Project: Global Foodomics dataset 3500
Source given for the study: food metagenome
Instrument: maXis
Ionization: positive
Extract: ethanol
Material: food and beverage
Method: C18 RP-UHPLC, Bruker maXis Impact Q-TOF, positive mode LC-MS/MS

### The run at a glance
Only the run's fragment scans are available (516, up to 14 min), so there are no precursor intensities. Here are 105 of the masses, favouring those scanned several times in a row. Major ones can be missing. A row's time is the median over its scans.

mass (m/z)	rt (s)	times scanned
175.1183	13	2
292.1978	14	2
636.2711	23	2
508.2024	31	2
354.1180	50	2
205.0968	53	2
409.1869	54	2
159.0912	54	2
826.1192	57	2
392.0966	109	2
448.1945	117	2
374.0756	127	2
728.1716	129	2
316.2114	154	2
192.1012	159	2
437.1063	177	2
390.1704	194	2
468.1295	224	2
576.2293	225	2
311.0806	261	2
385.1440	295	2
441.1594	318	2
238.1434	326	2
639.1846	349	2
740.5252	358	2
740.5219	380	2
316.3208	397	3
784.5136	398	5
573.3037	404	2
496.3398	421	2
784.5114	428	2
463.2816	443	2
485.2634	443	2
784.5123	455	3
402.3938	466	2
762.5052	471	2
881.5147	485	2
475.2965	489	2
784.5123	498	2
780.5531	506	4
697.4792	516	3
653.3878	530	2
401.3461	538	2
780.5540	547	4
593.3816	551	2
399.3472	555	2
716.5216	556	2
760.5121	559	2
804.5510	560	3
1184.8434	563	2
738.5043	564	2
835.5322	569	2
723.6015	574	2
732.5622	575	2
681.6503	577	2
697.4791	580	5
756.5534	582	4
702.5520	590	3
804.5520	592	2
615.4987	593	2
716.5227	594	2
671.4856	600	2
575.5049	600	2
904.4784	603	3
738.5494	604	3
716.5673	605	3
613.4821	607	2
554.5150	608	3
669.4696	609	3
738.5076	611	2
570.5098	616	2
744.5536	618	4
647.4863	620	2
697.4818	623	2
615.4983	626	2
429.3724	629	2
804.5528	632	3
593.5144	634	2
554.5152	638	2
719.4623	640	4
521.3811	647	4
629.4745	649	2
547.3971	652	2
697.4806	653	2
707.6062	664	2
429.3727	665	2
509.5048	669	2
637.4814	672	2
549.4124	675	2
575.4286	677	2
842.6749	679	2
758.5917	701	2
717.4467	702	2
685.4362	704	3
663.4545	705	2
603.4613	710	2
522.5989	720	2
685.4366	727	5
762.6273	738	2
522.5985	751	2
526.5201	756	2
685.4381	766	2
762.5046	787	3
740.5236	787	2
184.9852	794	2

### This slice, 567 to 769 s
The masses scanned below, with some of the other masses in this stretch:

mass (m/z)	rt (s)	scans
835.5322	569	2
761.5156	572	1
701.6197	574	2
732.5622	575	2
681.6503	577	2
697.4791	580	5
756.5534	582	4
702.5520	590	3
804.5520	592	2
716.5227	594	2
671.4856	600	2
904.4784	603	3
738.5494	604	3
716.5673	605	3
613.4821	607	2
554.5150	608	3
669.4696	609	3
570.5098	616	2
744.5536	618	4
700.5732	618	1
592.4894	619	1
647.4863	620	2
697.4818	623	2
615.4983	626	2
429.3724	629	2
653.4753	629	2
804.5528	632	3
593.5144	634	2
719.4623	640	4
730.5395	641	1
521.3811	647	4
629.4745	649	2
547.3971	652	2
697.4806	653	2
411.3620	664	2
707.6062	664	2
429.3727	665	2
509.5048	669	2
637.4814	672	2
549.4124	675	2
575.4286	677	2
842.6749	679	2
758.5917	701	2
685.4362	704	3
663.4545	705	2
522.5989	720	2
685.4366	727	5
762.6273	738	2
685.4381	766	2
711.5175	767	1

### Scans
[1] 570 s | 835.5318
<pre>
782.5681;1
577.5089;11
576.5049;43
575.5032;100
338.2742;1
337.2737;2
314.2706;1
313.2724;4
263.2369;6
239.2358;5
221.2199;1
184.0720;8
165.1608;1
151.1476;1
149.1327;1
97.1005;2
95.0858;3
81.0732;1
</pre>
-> A weak lead: PI 34:2, C43H79O13P, [M+H]+. (p = 0.64).
Assigned peaks:
575.5032 C37H67O4+
313.2724 C19H37O3+
263.2369 C18H31O+
239.2358 C16H31O+

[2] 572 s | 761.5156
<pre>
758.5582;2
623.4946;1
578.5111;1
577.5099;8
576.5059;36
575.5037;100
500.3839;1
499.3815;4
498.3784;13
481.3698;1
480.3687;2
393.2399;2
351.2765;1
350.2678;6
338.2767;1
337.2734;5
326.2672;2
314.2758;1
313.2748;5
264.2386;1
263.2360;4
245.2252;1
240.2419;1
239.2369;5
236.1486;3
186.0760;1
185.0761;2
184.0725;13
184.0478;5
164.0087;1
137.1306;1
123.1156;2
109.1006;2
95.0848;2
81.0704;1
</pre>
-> A weak lead: PS 34:2, C40H74NO10P, [M+H]+. What was isolated is the M+1 isotope of that ion. (p = 0.60)

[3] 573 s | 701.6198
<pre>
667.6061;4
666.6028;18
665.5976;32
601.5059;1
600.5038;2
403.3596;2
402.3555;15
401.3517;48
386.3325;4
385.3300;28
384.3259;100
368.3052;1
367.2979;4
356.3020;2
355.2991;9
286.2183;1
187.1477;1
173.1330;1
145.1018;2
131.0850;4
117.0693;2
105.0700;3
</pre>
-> Tentative composition C44H81N2O4+. (p = 0.67).
Ranked candidates for C44H80N2O4 [M+H]+:
CCCCCCC(O)CCCCCCCCCCC(=O)NCc1cccc(CNC(=O)CCCCCCCCCCC(O)CCCCCC)c1: 0.28
CCCCCCC(O)CCCCCCCCCCC(=O)NCc1ccc(CNC(=O)CCCCCCCCCCC(O)CCCCCC)cc1: 0.17
CCCCCCCC(O)CCCCCCCCCC(=O)NCc1cccc(CNC(=O)CCCCCCCCCC(O)CCCCCCC)c1: 0.03
not listed: 0.52
Assigned peaks:
666.6028 C44H78N2O2+•
665.5976 C44H77N2O2+ (loss of 2 H2O)
401.3517 C26H45N2O+
384.3259 C26H42NO+
355.2991 C25H39O+
131.0850 C10H11+

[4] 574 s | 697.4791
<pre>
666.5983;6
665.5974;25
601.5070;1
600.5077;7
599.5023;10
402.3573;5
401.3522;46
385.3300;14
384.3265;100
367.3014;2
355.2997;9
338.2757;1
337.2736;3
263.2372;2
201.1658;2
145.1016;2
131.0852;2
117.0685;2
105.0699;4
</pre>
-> Tentative composition C39H70O8P+.

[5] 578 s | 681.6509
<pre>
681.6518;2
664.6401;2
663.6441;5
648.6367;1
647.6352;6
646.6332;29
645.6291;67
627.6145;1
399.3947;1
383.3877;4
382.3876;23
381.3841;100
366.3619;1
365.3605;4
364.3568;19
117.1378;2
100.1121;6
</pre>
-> [M+H]+ of C42H84N2O4; a weak lead is CCCCCCC(O)CCCCCCCCCCC(=O)NCCCCCCNC(=O)CCCCCCCCCCC(O)CCCCCC or something close to it. (p = 0.51).
Assigned peaks:
681.6518 precursor
645.6291 C42H81N2O2+ (loss of 2 H2O)
381.3841 C24H49N2O+
364.3568 C24H46NO+
100.1121 C6H14N+

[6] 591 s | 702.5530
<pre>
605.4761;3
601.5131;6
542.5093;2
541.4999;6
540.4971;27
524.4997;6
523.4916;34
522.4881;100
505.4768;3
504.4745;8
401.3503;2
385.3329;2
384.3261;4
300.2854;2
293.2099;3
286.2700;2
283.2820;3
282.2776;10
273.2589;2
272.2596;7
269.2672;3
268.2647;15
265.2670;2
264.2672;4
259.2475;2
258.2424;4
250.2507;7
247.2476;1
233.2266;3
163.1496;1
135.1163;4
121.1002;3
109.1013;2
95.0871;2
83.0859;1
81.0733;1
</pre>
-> A weak lead: HexCer 33:1;O3, C39H75NO9, [M+H]+. (p = 0.56).
Assigned peaks:
540.4971 C33H66NO4+
524.4997 C33H66NO3+
522.4881 C33H64NO3+
504.4745 C33H62NO2+
282.2776 C18H36NO+
135.1163 C10H15+

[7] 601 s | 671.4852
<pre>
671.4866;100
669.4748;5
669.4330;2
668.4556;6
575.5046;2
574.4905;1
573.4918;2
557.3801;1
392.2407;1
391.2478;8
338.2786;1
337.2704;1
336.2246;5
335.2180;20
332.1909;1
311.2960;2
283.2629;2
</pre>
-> Tentative composition C39H68NaO7+.
Assigned peaks:
671.4866 precursor
557.3801 C32H54NaO6+
391.2478 C23H35O5+
337.2704 C19H38NaO3+
335.2180 C18H32NaO4+
283.2629 C18H35O2+

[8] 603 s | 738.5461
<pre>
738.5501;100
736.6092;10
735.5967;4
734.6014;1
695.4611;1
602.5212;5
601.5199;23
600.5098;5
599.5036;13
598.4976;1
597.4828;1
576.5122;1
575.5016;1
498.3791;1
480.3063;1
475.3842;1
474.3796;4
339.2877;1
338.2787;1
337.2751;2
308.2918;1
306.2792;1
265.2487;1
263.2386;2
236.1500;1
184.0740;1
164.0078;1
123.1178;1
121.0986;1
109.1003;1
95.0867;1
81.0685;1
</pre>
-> Tentative composition C40H77NNaO9+. Another ion of the same compound would help confirm this.

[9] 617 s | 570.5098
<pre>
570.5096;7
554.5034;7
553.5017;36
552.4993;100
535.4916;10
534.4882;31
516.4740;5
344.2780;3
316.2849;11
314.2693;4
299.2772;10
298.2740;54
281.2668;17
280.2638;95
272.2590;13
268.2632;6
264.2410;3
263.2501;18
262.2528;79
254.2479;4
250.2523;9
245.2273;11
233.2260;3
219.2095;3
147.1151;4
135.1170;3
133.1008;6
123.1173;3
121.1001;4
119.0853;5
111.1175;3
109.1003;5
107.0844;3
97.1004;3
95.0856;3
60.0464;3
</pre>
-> C34H68NO5+; most likely C34H67NO5 as [M+H]+. No structure assigned. (p = 0.99).
Assigned peaks:
570.5096 precursor
552.4993 C34H66NO4+ (loss of H2O)
534.4882 C34H64NO3+ (loss of 2 H2O)
516.4740 C34H62NO2+ (loss of 3 H2O)
316.2849 C18H38NO3+
298.2740 C18H36NO2+
280.2638 C18H34NO+
268.2632 C17H34NO+
262.2528 C18H32N+
250.2523 C17H32N+
133.1008 C10H13+
121.1001 C9H13+
119.0853 C9H11+
109.1003 C8H13+

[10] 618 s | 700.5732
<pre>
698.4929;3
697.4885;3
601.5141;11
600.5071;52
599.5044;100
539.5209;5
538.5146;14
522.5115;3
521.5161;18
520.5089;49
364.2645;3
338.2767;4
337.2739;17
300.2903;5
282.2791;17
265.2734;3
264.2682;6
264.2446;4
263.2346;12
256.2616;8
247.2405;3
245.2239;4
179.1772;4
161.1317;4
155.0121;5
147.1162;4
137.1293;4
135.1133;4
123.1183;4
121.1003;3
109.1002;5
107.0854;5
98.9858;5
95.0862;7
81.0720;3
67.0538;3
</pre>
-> Composition C40H78NO8+; not identified further. (p = 0.91).
Assigned peaks:
600.5071 C39H68O4+•
520.5089 C34H66NO2+
337.2739 C21H37O3+
282.2791 C18H36NO+
264.2682 C18H34N+
256.2616 C16H34NO+
161.1317 C12H17+
147.1162 C11H15+
109.1002 C8H13+
107.0854 C8H11+
95.0862 C7H11+

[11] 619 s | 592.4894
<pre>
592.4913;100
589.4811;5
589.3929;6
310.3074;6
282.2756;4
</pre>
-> Comes out with scan 9, and the two masses fit one molecule, C34H67NO5, as [M+H]+ there and [M+Na]+ here. That would make the ion C34H67NNaO5+.

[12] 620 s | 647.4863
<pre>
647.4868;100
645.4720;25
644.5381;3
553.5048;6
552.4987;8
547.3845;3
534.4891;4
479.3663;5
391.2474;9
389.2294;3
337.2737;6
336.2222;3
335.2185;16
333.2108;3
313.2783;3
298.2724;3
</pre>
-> Tentative composition C37H68NaO7+. A better scan would help confirm this.

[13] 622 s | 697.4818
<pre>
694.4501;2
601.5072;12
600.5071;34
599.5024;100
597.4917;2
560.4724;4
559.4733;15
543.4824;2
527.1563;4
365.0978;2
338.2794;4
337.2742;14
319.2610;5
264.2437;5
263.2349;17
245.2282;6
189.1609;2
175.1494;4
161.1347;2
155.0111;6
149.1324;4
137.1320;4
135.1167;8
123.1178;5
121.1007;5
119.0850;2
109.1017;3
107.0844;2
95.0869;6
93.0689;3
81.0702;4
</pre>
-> A weak lead: PA 36:4, C39H69O8P, [M+H]+. (p = 0.52).
Assigned peaks:
599.5024 C39H67O4+ (loss of H3PO4)
319.2610 C21H35O2+
263.2349 C18H31O+
137.1320 C10H17+
135.1167 C10H15+
121.1007 C9H13+

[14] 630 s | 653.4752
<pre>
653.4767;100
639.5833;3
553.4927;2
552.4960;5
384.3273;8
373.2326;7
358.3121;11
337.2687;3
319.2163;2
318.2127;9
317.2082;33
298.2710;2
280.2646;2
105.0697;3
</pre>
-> Tentative composition C39H66NaO6+.
Assigned peaks:
653.4767 precursor
553.4927 C36H66NaO2+ (loss of C3O4)
373.2326 C21H34NaO4+
337.2687 C19H38NaO3+
317.2082 C18H30NaO3+
105.0697 C8H9+

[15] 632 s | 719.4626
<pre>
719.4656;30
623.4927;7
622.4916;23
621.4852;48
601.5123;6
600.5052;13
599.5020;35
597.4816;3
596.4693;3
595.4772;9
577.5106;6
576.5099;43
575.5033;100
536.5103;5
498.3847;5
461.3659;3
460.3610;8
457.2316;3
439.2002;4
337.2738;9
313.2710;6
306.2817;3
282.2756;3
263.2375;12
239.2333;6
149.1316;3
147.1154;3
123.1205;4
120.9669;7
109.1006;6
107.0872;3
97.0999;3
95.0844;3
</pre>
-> Tentative composition C39H69NaO8P+. (p = 0.64).
Assigned peaks:
719.4656 precursor
622.4916 C39H67NaO4+•
621.4852 C39H66NaO4+ (loss of H3PO4)
576.5099 C37H68O4+•
575.5033 C37H67O4+
337.2738 C21H37O3+
109.1006 C8H13+

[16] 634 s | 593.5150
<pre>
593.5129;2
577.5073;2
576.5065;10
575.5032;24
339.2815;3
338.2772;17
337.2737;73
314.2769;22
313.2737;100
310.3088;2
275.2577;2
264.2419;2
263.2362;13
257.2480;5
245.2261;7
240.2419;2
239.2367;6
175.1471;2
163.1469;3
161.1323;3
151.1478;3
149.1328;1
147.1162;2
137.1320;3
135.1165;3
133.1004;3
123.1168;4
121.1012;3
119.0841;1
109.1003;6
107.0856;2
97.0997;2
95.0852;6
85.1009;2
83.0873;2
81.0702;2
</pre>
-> Tentative composition C37H69O5+.
Assigned peaks:
593.5129 precursor
575.5032 C37H67O4+ (loss of H2O)
337.2737 C21H37O3+
313.2737 C19H37O3+
263.2362 C18H31O+
245.2261 C18H29+
239.2367 C16H31O+
123.1168 C9H15+
109.1003 C8H13+
95.0852 C7H11+

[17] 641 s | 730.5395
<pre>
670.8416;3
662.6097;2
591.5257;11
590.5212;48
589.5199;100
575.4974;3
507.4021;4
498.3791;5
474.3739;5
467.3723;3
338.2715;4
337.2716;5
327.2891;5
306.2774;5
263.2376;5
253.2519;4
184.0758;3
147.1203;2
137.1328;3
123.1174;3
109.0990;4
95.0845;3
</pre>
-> Level 3: PE 35:2 | C40H76NO8P | [M+H]+. Only the total of carbons and double bonds is known.
Assigned peaks:
337.2716 C21H37O3+
327.2891 C20H39O3+
306.2774 C20H36NO+
253.2519 C17H33O+

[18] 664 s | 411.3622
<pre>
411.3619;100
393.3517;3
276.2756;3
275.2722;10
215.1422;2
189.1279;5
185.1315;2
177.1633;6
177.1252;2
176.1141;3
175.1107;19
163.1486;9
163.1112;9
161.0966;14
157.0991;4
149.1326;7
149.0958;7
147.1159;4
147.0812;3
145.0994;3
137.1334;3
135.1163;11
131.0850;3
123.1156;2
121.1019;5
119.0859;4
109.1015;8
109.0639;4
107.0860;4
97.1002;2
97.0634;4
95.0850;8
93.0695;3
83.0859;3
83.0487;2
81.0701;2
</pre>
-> Composition C29H47O+; not identified further. (p = 1.00). Class: Steroids and steroid derivatives.
Ranked candidates for C29H46O [M+H]+:
Stigmasta-4,6-dien-3-one, CCC(CCC(C)C1CCC2C3C=CC4=CC(=O)CCC4(C)C3CCC12C)C(C)C: 0.36
Stigmasta-3,5-dien-7-one, CCC(CCC(C)C1CCC2C3C(=O)C=C4C=CCCC4(C)C3CCC12C)C(C)C: 0.06
not listed: 0.58
Assigned peaks:
411.3619 precursor
393.3517 C29H45+ (loss of H2O)
275.2722 C20H35+
215.1422 C15H19O+
185.1315 C14H17+
177.1633 C13H21+
175.1107 C12H15O+
163.1112 C11H15O+
149.1326 C11H17+
149.0958 C10H13O+
147.1159 C11H15+
135.1163 C10H15+
131.0850 C10H11+
123.1156 C9H15+
119.0859 C9H11+
109.1015 C8H13+
109.0639 C7H9O+
107.0860 C8H11+
97.1002 C7H13+
95.0850 C7H11+
93.0695 C7H9+
83.0859 C6H11+
83.0487 C5H7O+
81.0701 C6H9+

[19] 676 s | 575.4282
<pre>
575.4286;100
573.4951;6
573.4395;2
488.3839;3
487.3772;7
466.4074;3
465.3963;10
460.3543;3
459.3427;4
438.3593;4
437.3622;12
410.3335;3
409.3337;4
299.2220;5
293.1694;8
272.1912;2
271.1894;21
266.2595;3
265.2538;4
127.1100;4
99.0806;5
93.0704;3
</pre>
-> C33H60NaO6+; most likely C33H60O6 as [M+Na]+. No structure assigned. (p = 0.96).
Assigned peaks:
575.4286 precursor
487.3772 C31H51O4+
459.3427 C27H48NaO4+
437.3622 C27H49O4+
299.2220 C17H31O4+
271.1894 C15H27O4+
99.0806 C6H11O+
93.0704 C7H9+

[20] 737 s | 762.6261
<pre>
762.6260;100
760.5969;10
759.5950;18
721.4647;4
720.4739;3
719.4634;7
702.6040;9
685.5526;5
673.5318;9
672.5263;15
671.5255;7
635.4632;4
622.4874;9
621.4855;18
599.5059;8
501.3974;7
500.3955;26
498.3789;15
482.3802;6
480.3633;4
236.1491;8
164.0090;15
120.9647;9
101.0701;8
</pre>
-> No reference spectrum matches. No formula scored well. Mass differences fit C2H4O2 to 702.6040. By mass alone: 101.0701 C4H9N2O+.

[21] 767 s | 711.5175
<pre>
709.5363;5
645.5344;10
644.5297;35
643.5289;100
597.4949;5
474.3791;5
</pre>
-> Tentative composition C42H72NaO7+. Another ion of the same compound would help confirm this. (p = 0.53).
Assigned peaks:
643.5289 C41H71O5+ (loss of CHNaO2)

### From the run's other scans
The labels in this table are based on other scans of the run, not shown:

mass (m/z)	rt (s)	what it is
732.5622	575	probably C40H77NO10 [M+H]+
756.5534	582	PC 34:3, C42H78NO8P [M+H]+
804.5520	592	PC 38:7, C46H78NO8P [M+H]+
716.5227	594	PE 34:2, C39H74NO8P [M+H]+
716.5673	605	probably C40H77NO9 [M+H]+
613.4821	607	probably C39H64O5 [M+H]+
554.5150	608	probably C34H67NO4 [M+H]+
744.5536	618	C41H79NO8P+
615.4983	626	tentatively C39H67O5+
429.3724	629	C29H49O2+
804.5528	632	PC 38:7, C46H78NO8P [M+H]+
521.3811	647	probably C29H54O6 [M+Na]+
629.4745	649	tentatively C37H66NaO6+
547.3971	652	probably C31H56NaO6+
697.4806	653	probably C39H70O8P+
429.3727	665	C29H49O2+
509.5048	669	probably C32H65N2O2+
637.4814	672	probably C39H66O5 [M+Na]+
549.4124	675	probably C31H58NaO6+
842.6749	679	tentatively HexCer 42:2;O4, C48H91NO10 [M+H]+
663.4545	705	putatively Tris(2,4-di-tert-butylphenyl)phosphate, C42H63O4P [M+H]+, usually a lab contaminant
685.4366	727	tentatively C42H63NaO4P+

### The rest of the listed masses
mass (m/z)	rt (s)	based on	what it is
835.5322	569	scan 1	tentatively PI 34:2, C43H79O13P [M+H]+
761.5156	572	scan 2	perhaps an isotope peak of C40H75NO10P+
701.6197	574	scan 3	tentatively C44H81N2O4+
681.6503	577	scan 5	tentatively CCCCCCC(O)CCCCCCCCCCC(=O)NCCCCCCNC(=O)CCCCCCCCCCC(O)CCCCCC or an isomer, C42H84N2O4 [M+H]+, usually a lab contaminant
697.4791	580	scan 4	tentatively C39H70O8P+
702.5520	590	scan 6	tentatively HexCer 33:1;O3, C39H75NO9 [M+H]+
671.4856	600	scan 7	tentatively C39H68NaO7+
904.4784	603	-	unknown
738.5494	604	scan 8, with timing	probably [M+Na]+ of the molecule that gives 716.5673 (C40H77NO9)
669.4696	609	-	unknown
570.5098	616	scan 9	probably C34H67NO5 [M+H]+
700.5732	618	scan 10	C40H78NO8+
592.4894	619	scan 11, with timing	probably [M+Na]+ of the molecule that gives 570.5098 (C34H67NO5)
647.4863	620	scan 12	tentatively C37H68NaO7+
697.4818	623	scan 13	tentatively PA 36:4, C39H69O8P [M+H]+
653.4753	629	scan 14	tentatively C39H66NaO6+
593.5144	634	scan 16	tentatively C37H69O5+
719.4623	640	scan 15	tentatively C39H69NaO8P+
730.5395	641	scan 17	PE 35:2, C40H76NO8P [M+H]+
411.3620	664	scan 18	C29H47O+
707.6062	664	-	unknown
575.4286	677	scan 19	probably C33H60O6 [M+Na]+
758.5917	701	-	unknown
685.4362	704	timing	probably [M+Na]+ of the molecule that gives 663.4545 (putatively Tris(2,4-di-tert-butylphenyl)phosphate), usually a lab contaminant
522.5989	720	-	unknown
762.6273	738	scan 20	unknown
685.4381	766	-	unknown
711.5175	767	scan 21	tentatively C42H72NaO7+

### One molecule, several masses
- At 605 s, 2 masses probably come from one molecule, C40H77NO9: 716.5673 [M+H]+ and 738.5494 [M+Na]+.
- At 616 s, 2 masses probably come from one molecule, C34H67NO5: 570.5098 [M+H]+ and 592.4894 [M+Na]+.
- At 705 s, 2 masses probably come from one molecule, putatively Tris(2,4-di-tert-butylphenyl)phosphate (C42H63O4P), usually a lab contaminant: 663.4545 [M+H]+ and 685.4362 [M+Na]+.